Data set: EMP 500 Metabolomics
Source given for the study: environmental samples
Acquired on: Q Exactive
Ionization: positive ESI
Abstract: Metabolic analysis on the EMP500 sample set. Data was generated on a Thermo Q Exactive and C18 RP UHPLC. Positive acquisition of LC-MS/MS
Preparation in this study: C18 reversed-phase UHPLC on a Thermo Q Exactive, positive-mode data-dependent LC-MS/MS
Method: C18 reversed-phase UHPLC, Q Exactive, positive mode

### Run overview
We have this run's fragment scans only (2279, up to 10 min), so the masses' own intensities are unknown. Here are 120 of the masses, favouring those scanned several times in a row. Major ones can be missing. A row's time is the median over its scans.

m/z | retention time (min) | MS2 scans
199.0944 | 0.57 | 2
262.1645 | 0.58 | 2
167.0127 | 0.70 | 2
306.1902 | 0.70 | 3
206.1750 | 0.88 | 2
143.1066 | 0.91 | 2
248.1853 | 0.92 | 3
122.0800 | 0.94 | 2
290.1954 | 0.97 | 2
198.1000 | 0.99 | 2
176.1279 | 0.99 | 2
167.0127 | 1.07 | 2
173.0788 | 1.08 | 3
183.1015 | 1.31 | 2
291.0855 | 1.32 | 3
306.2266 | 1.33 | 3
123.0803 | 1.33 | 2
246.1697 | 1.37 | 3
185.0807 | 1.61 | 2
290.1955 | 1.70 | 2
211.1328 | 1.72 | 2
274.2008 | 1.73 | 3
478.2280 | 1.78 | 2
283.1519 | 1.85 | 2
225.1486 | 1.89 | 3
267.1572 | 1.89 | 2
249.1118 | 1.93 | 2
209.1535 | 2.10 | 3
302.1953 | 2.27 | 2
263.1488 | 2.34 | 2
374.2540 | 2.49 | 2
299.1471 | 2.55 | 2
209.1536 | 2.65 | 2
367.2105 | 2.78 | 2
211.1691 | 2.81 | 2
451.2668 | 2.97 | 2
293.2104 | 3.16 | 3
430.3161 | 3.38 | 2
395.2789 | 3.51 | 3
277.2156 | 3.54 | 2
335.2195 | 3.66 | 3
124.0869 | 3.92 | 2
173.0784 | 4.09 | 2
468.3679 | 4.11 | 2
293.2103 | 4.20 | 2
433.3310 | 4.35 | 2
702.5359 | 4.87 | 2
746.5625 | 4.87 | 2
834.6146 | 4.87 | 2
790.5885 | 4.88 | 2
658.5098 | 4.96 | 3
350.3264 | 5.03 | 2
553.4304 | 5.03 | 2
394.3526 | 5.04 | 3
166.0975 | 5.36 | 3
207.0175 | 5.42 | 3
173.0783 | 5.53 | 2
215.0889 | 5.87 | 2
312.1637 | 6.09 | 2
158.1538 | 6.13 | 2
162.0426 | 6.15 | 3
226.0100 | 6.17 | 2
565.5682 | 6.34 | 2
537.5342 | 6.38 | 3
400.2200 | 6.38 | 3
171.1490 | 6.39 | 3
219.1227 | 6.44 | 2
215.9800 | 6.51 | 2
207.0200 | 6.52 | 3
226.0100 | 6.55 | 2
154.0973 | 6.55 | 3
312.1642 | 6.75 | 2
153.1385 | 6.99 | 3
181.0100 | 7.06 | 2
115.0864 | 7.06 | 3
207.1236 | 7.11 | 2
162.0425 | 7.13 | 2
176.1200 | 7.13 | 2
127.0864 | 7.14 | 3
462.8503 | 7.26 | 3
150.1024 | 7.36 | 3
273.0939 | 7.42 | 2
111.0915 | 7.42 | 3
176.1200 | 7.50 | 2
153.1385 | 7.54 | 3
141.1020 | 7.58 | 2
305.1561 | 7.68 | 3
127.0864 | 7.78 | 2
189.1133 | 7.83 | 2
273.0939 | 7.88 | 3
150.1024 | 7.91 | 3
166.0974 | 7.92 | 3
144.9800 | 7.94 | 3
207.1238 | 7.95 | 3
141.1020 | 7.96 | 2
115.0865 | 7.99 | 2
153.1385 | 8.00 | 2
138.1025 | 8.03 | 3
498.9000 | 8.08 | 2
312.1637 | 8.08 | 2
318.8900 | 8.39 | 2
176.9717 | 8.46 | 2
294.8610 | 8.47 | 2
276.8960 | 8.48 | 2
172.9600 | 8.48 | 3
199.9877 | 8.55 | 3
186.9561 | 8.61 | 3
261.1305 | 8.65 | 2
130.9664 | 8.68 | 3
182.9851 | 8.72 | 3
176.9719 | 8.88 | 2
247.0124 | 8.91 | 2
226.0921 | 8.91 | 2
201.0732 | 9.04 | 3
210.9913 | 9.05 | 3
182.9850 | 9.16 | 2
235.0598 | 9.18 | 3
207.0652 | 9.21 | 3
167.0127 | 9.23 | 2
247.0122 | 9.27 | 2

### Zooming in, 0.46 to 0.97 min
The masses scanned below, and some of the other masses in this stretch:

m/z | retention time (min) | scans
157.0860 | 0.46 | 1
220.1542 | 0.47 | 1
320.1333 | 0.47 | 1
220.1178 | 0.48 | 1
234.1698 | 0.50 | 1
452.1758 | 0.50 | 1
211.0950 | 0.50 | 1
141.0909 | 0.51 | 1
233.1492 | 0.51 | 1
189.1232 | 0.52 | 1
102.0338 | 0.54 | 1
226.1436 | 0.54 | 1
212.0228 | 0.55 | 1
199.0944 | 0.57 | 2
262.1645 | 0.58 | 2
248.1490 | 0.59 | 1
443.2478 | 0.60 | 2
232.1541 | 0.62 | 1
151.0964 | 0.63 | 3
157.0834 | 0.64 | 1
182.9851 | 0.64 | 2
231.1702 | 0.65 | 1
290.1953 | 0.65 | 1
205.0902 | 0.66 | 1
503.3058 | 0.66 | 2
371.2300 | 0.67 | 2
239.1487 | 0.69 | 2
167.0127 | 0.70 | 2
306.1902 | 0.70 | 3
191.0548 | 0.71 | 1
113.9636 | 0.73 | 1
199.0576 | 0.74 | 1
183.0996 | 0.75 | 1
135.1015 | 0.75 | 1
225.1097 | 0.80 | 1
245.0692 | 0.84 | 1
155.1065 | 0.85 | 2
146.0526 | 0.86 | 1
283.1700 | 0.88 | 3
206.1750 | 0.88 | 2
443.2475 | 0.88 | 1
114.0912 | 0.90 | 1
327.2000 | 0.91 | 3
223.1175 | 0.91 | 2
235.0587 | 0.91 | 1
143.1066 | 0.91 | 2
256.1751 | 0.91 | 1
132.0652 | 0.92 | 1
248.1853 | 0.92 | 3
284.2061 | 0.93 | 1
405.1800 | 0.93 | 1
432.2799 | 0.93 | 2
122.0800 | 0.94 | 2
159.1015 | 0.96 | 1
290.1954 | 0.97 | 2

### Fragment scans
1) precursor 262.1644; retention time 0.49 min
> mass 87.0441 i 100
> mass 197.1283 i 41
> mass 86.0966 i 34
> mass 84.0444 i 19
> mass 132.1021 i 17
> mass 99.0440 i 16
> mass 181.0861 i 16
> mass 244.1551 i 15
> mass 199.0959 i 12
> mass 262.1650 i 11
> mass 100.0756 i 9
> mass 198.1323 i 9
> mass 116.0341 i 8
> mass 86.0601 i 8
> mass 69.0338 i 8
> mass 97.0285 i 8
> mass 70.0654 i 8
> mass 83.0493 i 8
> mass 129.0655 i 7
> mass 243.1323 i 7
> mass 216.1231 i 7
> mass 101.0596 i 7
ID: Best ion formula, uncertain: C12H24NO5+. A better scan would help confirm this.
Assigned peaks:
  69.0338 C4H5O+ (loss of C8H19NO4)
  70.0654 C4H8N+ (loss of C8H16O5)
  83.0493 C5H7O+ (loss of C7H17NO4)
  84.0444 C4H6NO+ (loss of C8H18O4)
  86.0601 C4H8NO+ (loss of C8H16O4)
  86.0966 C5H12N+ (loss of C7H12O5)
  87.0441 C4H7O2+ (loss of C8H17NO3)
  97.0285 C5H5O2+
  99.0440 C5H7O2+ (loss of C7H17NO3)
  100.0756 C5H10NO+ (loss of C7H14O4)
  101.0596 C5H9O2+ (loss of C7H15NO3)
  116.0341 C4H6NO3+ (loss of C8H18O2)
  132.1021 C6H14NO2+ (loss of C6H10O3)
  181.0861 C10H13O3+
  199.0959 C10H15O4+
  216.1231 C10H18NO4+ (loss of C2H6O)
  244.1551 C12H22NO4+ (loss of H2O)
  262.1650 precursor

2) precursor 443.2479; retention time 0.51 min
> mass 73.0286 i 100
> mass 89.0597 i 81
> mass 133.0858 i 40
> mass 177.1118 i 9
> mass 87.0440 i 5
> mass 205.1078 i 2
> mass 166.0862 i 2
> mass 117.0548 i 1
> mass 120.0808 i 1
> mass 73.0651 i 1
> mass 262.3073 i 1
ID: Likely formula C19H38O11 ([M+H]+, ion C19H39O11+).
Possible structures for C19H38O11 [M+H]+ (probability):
  O=COCCOCCOCCOCCOCCOCCOCCOCCOCCO (in silico) (0.17)
  O=C(O)CCOCCOCCOCCOCCOCCOCCOCCOCCO (0.05)
  something else (0.78)
Assigned peaks:
  73.0286 C3H5O2+
  87.0440 C4H7O2+
  89.0597 C4H9O2+
  133.0858 C6H13O3+
  177.1118 C8H17O4+

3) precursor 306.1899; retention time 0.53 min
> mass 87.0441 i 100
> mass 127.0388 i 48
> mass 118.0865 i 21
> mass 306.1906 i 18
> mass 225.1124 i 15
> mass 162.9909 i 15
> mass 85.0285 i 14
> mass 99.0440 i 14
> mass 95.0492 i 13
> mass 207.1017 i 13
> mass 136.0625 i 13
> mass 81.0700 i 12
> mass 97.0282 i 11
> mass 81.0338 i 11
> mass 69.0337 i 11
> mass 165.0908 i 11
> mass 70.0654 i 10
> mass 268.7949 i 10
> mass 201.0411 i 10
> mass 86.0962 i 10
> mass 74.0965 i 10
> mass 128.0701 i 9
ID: Best ion formula, uncertain: C14H28NO6+.
Possible structures for C14H27NO6 [M+H]+ (probability):
  amiprilose, CN(C)CCCOC1C(C(O)CO)OC2OC(C)(C)OC21 (0.26)
  something else (0.74)
Assigned peaks:
  69.0337 C4H5O+
  70.0654 C4H8N+
  74.0965 C4H12N+
  81.0338 C5H5O+
  81.0700 C6H9+
  85.0285 C4H5O2+
  86.0962 C5H12N+
  87.0441 C4H7O2+
  95.0492 C6H7O+
  97.0282 C5H5O2+
  99.0440 C5H7O2+
  118.0865 C5H12NO2+ (loss of C9H16O4)
  127.0388 C6H7O3+
  128.0701 C6H10NO2+ (loss of C8H18O4)
  165.0908 C10H13O2+
  207.1017 C12H15O3+
  225.1124 C12H17O4+
  306.1906 precursor

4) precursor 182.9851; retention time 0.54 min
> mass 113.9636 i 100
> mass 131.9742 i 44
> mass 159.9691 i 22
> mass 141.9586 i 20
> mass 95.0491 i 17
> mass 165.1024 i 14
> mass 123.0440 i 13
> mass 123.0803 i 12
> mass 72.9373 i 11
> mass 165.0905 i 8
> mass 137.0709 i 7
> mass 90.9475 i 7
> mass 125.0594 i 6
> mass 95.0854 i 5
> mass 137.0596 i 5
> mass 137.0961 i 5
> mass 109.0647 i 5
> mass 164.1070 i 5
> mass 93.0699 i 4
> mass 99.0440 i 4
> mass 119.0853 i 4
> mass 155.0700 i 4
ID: Likely iron adduct ion: FeC5H7N2O2+. A better scan would help confirm this.

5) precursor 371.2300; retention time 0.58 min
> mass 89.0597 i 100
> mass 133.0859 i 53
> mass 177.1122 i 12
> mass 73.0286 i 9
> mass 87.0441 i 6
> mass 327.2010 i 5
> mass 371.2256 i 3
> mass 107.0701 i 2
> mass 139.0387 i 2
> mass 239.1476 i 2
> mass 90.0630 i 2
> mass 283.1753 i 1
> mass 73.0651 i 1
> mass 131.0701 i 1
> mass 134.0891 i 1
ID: [M+H]+ of C16H34O9; probably Octaethylene glycol, OCCOCCOCCOCCOCCOCCOCCOCCO or a near isomer.
Possible structures for C16H34O9 [M+H]+ (probability):
  Octaethylene glycol, OCCOCCOCCOCCOCCOCCOCCOCCO (0.46)
  something else (0.54)
Assigned peaks:
  73.0286 C3H5O2+
  87.0441 C4H7O2+
  89.0597 C4H9O2+
  133.0859 C6H13O3+
  177.1122 C8H17O4+ (loss of C8H18O5)
  327.2010 C14H31O8+ (loss of C2H4O)
  371.2256 precursor

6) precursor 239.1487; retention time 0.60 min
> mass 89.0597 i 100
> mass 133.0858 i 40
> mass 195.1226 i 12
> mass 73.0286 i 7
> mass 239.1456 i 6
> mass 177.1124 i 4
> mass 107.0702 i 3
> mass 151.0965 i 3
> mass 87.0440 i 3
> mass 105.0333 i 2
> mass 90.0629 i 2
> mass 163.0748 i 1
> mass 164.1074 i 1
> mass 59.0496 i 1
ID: [M+H]+ of C10H22O6, probably pentaethylene glycol, OCCOCCOCCOCCOCCO.
Possible structures for C10H22O6 [M+H]+ (probability):
  pentaethylene glycol, OCCOCCOCCOCCOCCO (0.87)
  something else (0.13)
Assigned peaks:
  73.0286 C3H5O2+
  89.0597 C4H9O2+ (loss of C6H14O4)
  133.0858 C6H13O3+ (loss of C4H10O3)
  195.1226 C8H19O5+ (loss of C2H4O)

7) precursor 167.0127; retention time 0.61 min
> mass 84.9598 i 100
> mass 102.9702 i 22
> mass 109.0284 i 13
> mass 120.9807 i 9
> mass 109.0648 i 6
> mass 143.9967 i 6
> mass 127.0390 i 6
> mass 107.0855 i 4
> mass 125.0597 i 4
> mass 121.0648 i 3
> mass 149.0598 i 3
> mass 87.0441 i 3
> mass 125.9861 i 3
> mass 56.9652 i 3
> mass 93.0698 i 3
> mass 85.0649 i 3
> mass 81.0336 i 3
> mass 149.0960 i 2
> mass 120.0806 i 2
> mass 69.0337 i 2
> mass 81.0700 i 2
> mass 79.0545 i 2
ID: Likely calcium adduct ion: CaC5H7N2O2+.

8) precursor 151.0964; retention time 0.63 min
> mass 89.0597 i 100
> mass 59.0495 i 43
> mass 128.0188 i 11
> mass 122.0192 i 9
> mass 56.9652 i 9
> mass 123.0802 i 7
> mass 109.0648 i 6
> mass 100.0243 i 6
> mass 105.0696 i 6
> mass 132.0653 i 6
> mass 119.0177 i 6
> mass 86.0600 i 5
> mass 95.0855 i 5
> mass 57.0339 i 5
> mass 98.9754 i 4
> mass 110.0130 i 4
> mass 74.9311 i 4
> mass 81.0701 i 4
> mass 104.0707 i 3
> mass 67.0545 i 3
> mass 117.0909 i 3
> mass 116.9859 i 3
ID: Likely formula C6H14O4 ([M+H]+, ion C6H15O4+).
Possible structures for C6H14O4 [M+H]+ (probability):
  Triethylene glycol, OCCOCCOCCO (0.47)
  something else (0.53)
Assigned peaks:
  57.0339 C3H5O+
  59.0495 C3H7O+ (loss of C3H8O3)
  89.0597 C4H9O2+ (loss of C2H6O2)

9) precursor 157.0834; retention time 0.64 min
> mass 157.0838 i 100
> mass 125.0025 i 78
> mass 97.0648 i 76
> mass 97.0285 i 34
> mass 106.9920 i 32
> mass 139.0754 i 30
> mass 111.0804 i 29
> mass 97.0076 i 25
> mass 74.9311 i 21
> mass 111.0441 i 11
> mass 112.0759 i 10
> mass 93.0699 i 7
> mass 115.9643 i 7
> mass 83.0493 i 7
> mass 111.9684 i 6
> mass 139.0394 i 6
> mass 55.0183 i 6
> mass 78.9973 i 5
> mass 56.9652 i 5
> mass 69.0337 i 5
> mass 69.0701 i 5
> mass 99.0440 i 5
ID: Best ion formula, uncertain: C6H14NaO3+. A better scan would help confirm this.

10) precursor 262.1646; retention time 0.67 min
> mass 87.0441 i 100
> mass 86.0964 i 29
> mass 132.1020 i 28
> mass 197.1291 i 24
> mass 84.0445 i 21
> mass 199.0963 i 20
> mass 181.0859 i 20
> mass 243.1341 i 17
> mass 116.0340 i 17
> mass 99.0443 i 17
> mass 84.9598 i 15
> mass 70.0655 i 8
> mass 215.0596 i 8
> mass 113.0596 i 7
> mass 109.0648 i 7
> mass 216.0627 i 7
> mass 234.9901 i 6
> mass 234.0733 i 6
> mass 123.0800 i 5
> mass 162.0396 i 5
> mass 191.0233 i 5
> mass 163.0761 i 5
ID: The ion is C12H24NO5+. A better scan would help confirm this.
Assigned peaks:
  87.0441 C4H7O2+ (loss of C8H17NO3)
  99.0443 C5H7O2+ (loss of C7H17NO3)
  109.0648 C7H9O+
  113.0596 C6H9O2+ (loss of C6H15NO3)
  123.0800 C8H11O+
  162.0396 C5H8NO5+ (loss of C7H16)
  163.0761 C10H11O2+
  181.0859 C10H13O3+
  199.0963 C10H15O4+

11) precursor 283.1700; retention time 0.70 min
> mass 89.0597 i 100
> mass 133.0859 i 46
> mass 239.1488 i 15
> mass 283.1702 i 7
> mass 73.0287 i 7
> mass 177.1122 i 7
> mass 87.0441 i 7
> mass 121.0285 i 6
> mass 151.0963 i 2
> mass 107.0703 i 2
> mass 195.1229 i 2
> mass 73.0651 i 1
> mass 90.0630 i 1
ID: Fragments with one fitting formula: 89.0597 C4H9O2+, 87.0441 C4H7O2+, 73.0287 C3H5O2+. Possible markers: 89.0597 (polyethylene glycol unit).

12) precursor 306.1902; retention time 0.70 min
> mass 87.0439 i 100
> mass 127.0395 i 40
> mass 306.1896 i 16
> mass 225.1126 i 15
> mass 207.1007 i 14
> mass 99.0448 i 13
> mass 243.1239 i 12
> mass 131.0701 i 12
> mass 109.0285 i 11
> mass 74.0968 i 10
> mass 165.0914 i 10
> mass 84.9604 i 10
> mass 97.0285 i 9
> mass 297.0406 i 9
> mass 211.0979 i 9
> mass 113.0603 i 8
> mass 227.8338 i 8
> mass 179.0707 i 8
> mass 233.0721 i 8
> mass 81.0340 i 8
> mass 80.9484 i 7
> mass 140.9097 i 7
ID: Best ion formula, uncertain: C14H28NO6+. A better scan would help confirm this.
Assigned peaks:
  81.0340 C5H5O+
  87.0439 C4H7O2+
  97.0285 C5H5O2+
  99.0448 C5H7O2+
  109.0285 C6H5O2+
  113.0603 C6H9O2+ (loss of C8H19NO4)
  127.0395 C6H7O3+
  131.0701 C6H11O3+ (loss of C8H17NO3)
  165.0914 C10H13O2+
  207.1007 C12H15O3+
  225.1126 C12H17O4+
  243.1239 C12H19O5+
  306.1896 precursor

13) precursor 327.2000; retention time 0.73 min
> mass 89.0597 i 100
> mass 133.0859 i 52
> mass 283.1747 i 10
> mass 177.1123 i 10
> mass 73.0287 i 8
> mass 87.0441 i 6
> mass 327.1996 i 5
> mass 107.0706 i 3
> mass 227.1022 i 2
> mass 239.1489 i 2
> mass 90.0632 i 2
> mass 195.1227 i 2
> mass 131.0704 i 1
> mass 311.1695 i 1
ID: [M+H]+ of C14H30O8, probably heptaethylene glycol, OCCOCCOCCOCCOCCOCCOCCO.
Possible structures for C14H30O8 [M+H]+ (probability):
  heptaethylene glycol, OCCOCCOCCOCCOCCOCCOCCO (0.74)
  something else (0.26)
Assigned peaks:
  73.0287 C3H5O2+
  87.0441 C4H7O2+
  89.0597 C4H9O2+
  133.0859 C6H13O3+ (loss of C8H18O5)
  177.1123 C8H17O4+ (loss of C6H14O4)
  283.1747 C12H27O7+ (loss of C2H4O)
  327.1996 precursor

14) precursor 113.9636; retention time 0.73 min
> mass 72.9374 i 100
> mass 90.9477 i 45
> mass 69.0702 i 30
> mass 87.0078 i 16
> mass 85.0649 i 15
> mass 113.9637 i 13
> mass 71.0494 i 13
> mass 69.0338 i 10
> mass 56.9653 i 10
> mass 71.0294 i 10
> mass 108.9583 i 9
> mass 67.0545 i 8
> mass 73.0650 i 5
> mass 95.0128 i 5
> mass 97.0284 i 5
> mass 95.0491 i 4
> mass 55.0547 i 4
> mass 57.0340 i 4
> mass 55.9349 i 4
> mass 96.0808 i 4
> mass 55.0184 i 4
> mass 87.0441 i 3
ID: Likely iron adduct ion: FeC2H4NO+.

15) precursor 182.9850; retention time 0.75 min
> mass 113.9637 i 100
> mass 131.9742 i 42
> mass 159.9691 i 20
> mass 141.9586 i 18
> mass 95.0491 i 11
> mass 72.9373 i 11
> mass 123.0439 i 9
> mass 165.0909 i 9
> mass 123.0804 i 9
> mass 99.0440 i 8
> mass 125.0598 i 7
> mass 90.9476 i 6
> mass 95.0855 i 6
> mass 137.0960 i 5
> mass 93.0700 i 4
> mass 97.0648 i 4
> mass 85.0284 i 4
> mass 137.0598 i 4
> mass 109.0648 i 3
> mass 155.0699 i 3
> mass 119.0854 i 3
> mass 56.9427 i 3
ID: Likely iron adduct ion: FeC5H7N2O2+. A better scan would help confirm this.

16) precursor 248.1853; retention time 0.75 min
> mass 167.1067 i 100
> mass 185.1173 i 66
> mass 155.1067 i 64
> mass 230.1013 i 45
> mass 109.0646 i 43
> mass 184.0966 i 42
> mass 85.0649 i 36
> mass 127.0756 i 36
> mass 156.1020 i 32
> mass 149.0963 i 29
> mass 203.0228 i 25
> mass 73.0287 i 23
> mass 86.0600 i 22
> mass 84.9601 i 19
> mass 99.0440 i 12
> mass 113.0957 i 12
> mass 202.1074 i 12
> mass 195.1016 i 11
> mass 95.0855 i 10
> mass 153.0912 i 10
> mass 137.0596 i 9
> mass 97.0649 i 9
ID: Best ion formula, uncertain: C12H26NO4+.
Assigned peaks:
  73.0287 C3H5O2+ (loss of C9H21NO2)
  85.0649 C5H9O+ (loss of C7H17NO3)
  95.0855 C7H11+
  97.0649 C6H9O+
  99.0440 C5H7O2+
  109.0646 C7H9O+
  113.0957 C7H13O+ (loss of C5H13NO3)
  127.0756 C7H11O2+
  149.0963 C10H13O+
  153.0912 C9H13O2+
  155.1067 C9H15O2+
  167.1067 C10H15O2+
  185.1173 C10H17O3+

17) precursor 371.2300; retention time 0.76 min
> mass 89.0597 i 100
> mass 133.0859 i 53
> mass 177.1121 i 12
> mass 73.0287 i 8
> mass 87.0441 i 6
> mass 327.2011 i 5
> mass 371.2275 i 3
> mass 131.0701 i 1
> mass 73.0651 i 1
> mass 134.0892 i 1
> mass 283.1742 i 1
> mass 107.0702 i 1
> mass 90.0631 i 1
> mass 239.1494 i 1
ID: [M+H]+ of C16H34O9; probably Octaethylene glycol, OCCOCCOCCOCCOCCOCCOCCOCCO or a near isomer.
Possible structures for C16H34O9 [M+H]+ (probability):
  Octaethylene glycol, OCCOCCOCCOCCOCCOCCOCCOCCO (0.46)
  something else (0.54)
Assigned peaks:
  73.0287 C3H5O2+
  87.0441 C4H7O2+
  89.0597 C4H9O2+
  133.0859 C6H13O3+
  177.1121 C8H17O4+ (loss of C8H18O5)
  327.2011 C14H31O8+ (loss of C2H4O)
  371.2275 precursor

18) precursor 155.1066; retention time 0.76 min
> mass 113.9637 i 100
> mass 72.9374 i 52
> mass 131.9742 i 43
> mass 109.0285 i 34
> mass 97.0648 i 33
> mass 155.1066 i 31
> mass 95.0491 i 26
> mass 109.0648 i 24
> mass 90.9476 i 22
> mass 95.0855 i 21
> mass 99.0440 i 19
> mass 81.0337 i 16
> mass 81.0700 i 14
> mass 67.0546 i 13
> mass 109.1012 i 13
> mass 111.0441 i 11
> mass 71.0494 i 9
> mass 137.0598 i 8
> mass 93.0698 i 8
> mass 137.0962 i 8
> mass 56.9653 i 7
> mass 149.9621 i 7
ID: Likely formula C9H14O2 ([M+H]+, ion C9H15O2+). Much of the strong signal is not assigned to this ion.

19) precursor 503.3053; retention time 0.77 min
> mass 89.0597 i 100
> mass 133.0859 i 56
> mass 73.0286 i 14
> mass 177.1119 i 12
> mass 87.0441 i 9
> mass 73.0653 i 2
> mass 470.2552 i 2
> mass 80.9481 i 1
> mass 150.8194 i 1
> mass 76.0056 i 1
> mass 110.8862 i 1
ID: Tentatively undecaethylene glycol, OCCOCCOCCOCCOCCOCCOCCOCCOCCOCCOCCO (C22H46O12, [M+H]+).
Possible structures for C22H46O12 [M+H]+ (probability):
  undecaethylene glycol, OCCOCCOCCOCCOCCOCCOCCOCCOCCOCCOCCO (0.58)
  something else (0.42)
Assigned peaks:
  73.0286 C3H5O2+
  87.0441 C4H7O2+
  89.0597 C4H9O2+
  133.0859 C6H13O3+
  177.1119 C8H17O4+

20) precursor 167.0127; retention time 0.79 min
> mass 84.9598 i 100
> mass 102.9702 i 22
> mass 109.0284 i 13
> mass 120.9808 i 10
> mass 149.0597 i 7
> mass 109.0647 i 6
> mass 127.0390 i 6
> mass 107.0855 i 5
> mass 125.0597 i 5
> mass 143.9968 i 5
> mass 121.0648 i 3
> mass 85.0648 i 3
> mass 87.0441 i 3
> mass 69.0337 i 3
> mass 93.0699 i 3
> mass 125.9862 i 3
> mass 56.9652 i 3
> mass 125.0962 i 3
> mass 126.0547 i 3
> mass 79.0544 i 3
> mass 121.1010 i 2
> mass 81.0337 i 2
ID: Likely calcium adduct ion: CaC5H7N2O2+.

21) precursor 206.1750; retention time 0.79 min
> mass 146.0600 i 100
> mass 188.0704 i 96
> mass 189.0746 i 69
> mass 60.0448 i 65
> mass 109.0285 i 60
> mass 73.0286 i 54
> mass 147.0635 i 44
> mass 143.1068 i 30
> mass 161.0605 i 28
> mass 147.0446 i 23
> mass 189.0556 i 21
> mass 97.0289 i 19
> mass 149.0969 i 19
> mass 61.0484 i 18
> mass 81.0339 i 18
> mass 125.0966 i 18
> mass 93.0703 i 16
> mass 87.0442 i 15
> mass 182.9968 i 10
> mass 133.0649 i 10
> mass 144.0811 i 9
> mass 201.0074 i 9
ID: Best ion formula, uncertain: C10H24NO3+. A better scan would help confirm this. Much of the strong signal is not assigned to this ion.

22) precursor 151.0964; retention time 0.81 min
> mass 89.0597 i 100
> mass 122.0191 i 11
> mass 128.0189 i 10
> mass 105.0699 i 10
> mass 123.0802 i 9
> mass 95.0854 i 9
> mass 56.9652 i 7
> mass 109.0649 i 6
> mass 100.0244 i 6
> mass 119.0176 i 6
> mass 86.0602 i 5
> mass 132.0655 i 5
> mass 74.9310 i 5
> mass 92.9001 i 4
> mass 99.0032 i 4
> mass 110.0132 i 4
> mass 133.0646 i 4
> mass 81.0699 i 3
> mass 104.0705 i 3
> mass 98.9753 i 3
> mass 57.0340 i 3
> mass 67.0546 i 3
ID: Tentatively Triethylene glycol, OCCOCCOCCO (C6H14O4, [M+H]+).
Possible structures for C6H14O4 [M+H]+ (probability):
  Triethylene glycol, OCCOCCOCCO (0.52)
  something else (0.48)
Assigned peaks:
  89.0597 C4H9O2+ (loss of C2H6O2)

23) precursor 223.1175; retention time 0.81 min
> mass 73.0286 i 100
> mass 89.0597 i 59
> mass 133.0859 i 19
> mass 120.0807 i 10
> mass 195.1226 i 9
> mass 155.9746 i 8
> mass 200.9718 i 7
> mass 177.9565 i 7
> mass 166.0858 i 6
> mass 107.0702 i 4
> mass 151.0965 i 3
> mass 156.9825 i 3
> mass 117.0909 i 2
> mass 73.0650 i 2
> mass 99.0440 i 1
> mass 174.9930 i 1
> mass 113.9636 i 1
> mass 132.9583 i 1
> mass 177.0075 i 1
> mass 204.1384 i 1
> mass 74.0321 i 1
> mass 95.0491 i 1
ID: Fragments with one fitting formula: 120.0807 C8H10N+, 89.0597 C4H9O2+, 73.0286 C3H5O2+. Possible markers: 89.0597 (polyethylene glycol unit). Ranked ion formulas (unconfirmed): C9H19O6+ 0.48.

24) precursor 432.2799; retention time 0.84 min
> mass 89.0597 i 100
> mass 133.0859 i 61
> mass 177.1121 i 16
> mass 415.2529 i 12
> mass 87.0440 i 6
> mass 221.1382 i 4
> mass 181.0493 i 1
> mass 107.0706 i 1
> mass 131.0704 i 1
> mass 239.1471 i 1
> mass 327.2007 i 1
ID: [M+NH4]+ of C18H38O10, probably Nonaethylene glycol, OCCOCCOCCOCCOCCOCCOCCOCCOCCO.
Possible structures for C18H38O10 [M+NH4]+ (probability):
  Nonaethylene glycol, OCCOCCOCCOCCOCCOCCOCCOCCOCCO (0.88)
  something else (0.12)
Assigned peaks:
  87.0440 C4H7O2+
  89.0597 C4H9O2+
  133.0859 C6H13O3+
  177.1121 C8H17O4+
  415.2529 C18H39O10+ (loss of NH3)

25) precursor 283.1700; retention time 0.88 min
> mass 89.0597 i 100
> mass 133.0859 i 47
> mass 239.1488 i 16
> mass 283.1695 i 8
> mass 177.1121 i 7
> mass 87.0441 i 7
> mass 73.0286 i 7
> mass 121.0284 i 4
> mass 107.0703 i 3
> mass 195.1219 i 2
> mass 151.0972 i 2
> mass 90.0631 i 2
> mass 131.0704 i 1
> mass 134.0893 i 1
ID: Fragments with one fitting formula: 89.0597 C4H9O2+, 87.0441 C4H7O2+, 73.0286 C3H5O2+. Possible markers: 89.0597 (polyethylene glycol unit).

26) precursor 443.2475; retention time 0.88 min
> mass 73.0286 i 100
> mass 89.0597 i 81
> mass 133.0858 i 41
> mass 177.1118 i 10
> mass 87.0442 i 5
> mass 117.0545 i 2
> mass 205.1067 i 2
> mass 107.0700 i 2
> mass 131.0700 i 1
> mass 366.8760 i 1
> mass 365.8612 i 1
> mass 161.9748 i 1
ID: Likely formula C19H38O11 ([M+H]+, ion C19H39O11+).
Possible structures for C19H38O11 [M+H]+ (probability):
  O=COCCOCCOCCOCCOCCOCCOCCOCCOCCO (in silico) (0.17)
  O=C(O)CCOCCOCCOCCOCCOCCOCCOCCOCCO (0.05)
  something else (0.78)
Assigned peaks:
  73.0286 C3H5O2+
  87.0442 C4H7O2+
  89.0597 C4H9O2+
  133.0858 C6H13O3+
  177.1118 C8H17O4+

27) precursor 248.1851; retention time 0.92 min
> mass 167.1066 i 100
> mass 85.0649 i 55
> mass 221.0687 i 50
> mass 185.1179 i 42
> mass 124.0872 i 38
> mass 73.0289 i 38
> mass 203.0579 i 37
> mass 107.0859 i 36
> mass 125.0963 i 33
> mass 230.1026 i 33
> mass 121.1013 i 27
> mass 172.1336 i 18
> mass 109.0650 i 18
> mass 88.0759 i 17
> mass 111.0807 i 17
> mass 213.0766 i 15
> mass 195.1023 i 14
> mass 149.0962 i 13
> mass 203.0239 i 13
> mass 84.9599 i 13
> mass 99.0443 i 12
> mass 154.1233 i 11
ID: Best ion formula, uncertain: C12H26NO4+.
Assigned peaks:
  73.0289 C3H5O2+ (loss of C9H21NO2)
  85.0649 C5H9O+ (loss of C7H17NO3)
  99.0443 C5H7O2+
  107.0859 C8H11+
  109.0650 C7H9O+
  111.0807 C7H11O+
  121.1013 C9H13+
  125.0963 C8H13O+
  149.0962 C10H13O+
  154.1233 C9H16NO+
  167.1066 C10H15O2+
  172.1336 C9H18NO2+ (loss of C3H8O2)
  185.1179 C10H17O3+

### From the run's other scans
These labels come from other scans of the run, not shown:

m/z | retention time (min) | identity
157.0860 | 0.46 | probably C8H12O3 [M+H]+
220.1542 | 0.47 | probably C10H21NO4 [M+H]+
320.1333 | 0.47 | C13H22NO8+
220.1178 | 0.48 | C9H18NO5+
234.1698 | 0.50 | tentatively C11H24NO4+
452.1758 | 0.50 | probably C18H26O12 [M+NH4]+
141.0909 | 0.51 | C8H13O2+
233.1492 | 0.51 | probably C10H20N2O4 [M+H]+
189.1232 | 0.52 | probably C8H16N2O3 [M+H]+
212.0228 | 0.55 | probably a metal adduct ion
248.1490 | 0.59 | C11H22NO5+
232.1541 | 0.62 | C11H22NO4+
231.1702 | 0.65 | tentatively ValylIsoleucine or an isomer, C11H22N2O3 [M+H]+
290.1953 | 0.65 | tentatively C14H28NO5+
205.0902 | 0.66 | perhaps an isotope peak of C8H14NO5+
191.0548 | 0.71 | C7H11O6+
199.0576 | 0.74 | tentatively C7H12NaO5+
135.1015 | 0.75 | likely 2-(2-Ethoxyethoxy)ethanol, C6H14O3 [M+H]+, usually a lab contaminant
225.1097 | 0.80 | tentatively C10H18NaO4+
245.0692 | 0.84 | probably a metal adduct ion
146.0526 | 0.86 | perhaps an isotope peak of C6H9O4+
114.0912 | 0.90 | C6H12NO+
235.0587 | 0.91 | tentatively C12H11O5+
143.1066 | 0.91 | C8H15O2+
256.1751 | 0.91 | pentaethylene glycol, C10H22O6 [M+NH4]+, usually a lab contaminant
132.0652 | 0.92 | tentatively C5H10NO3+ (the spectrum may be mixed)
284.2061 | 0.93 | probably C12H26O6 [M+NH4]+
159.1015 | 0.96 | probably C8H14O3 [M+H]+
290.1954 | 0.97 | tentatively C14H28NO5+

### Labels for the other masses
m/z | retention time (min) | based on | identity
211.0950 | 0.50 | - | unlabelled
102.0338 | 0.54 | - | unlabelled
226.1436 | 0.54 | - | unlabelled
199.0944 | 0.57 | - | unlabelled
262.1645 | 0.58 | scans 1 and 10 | tentatively C12H24NO5+
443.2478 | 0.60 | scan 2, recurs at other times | probably C19H38O11 [M+H]+ (perhaps background, or a peak's tail)
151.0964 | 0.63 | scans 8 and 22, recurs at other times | tentatively Triethylene glycol, C6H14O4 [M+H]+, usually a lab contaminant (perhaps background, or a peak's tail)
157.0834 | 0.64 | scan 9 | tentatively C6H14NaO3+
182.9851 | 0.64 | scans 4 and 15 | probably an iron adduct ion
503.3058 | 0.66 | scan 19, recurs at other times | tentatively undecaethylene glycol, C22H46O12 [M+H]+, usually a lab contaminant (perhaps background, or a peak's tail)
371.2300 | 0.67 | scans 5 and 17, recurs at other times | likely Octaethylene glycol or an isomer, C16H34O9 [M+H]+, usually a lab contaminant (perhaps background, or a peak's tail)
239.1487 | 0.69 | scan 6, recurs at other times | likely pentaethylene glycol, C10H22O6 [M+H]+, usually a lab contaminant (perhaps background, or a peak's tail)
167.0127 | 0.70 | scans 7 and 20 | probably a calcium adduct ion
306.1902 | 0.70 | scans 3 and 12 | tentatively C14H28NO6+
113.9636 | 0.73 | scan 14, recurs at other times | probably an iron adduct ion (perhaps background, or a peak's tail)
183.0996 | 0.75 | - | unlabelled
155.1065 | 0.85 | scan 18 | probably C9H14O2 [M+H]+ (the spectrum may be mixed)
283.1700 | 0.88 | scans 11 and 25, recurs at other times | unlabelled (perhaps background, or a peak's tail)
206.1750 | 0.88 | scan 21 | tentatively C10H24NO3+ (the spectrum may be mixed)
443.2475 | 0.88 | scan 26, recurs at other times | probably C19H38O11 [M+H]+ (perhaps background, or a peak's tail)
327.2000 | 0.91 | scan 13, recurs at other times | likely heptaethylene glycol, C14H30O8 [M+H]+, usually a lab contaminant (perhaps background, or a peak's tail)
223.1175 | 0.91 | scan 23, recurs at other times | unlabelled (perhaps background, or a peak's tail)
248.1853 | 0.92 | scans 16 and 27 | tentatively C12H26NO4+
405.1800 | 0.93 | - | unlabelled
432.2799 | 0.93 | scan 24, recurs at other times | likely Nonaethylene glycol, C18H38O10 [M+NH4]+, usually a lab contaminant (perhaps background, or a peak's tail)
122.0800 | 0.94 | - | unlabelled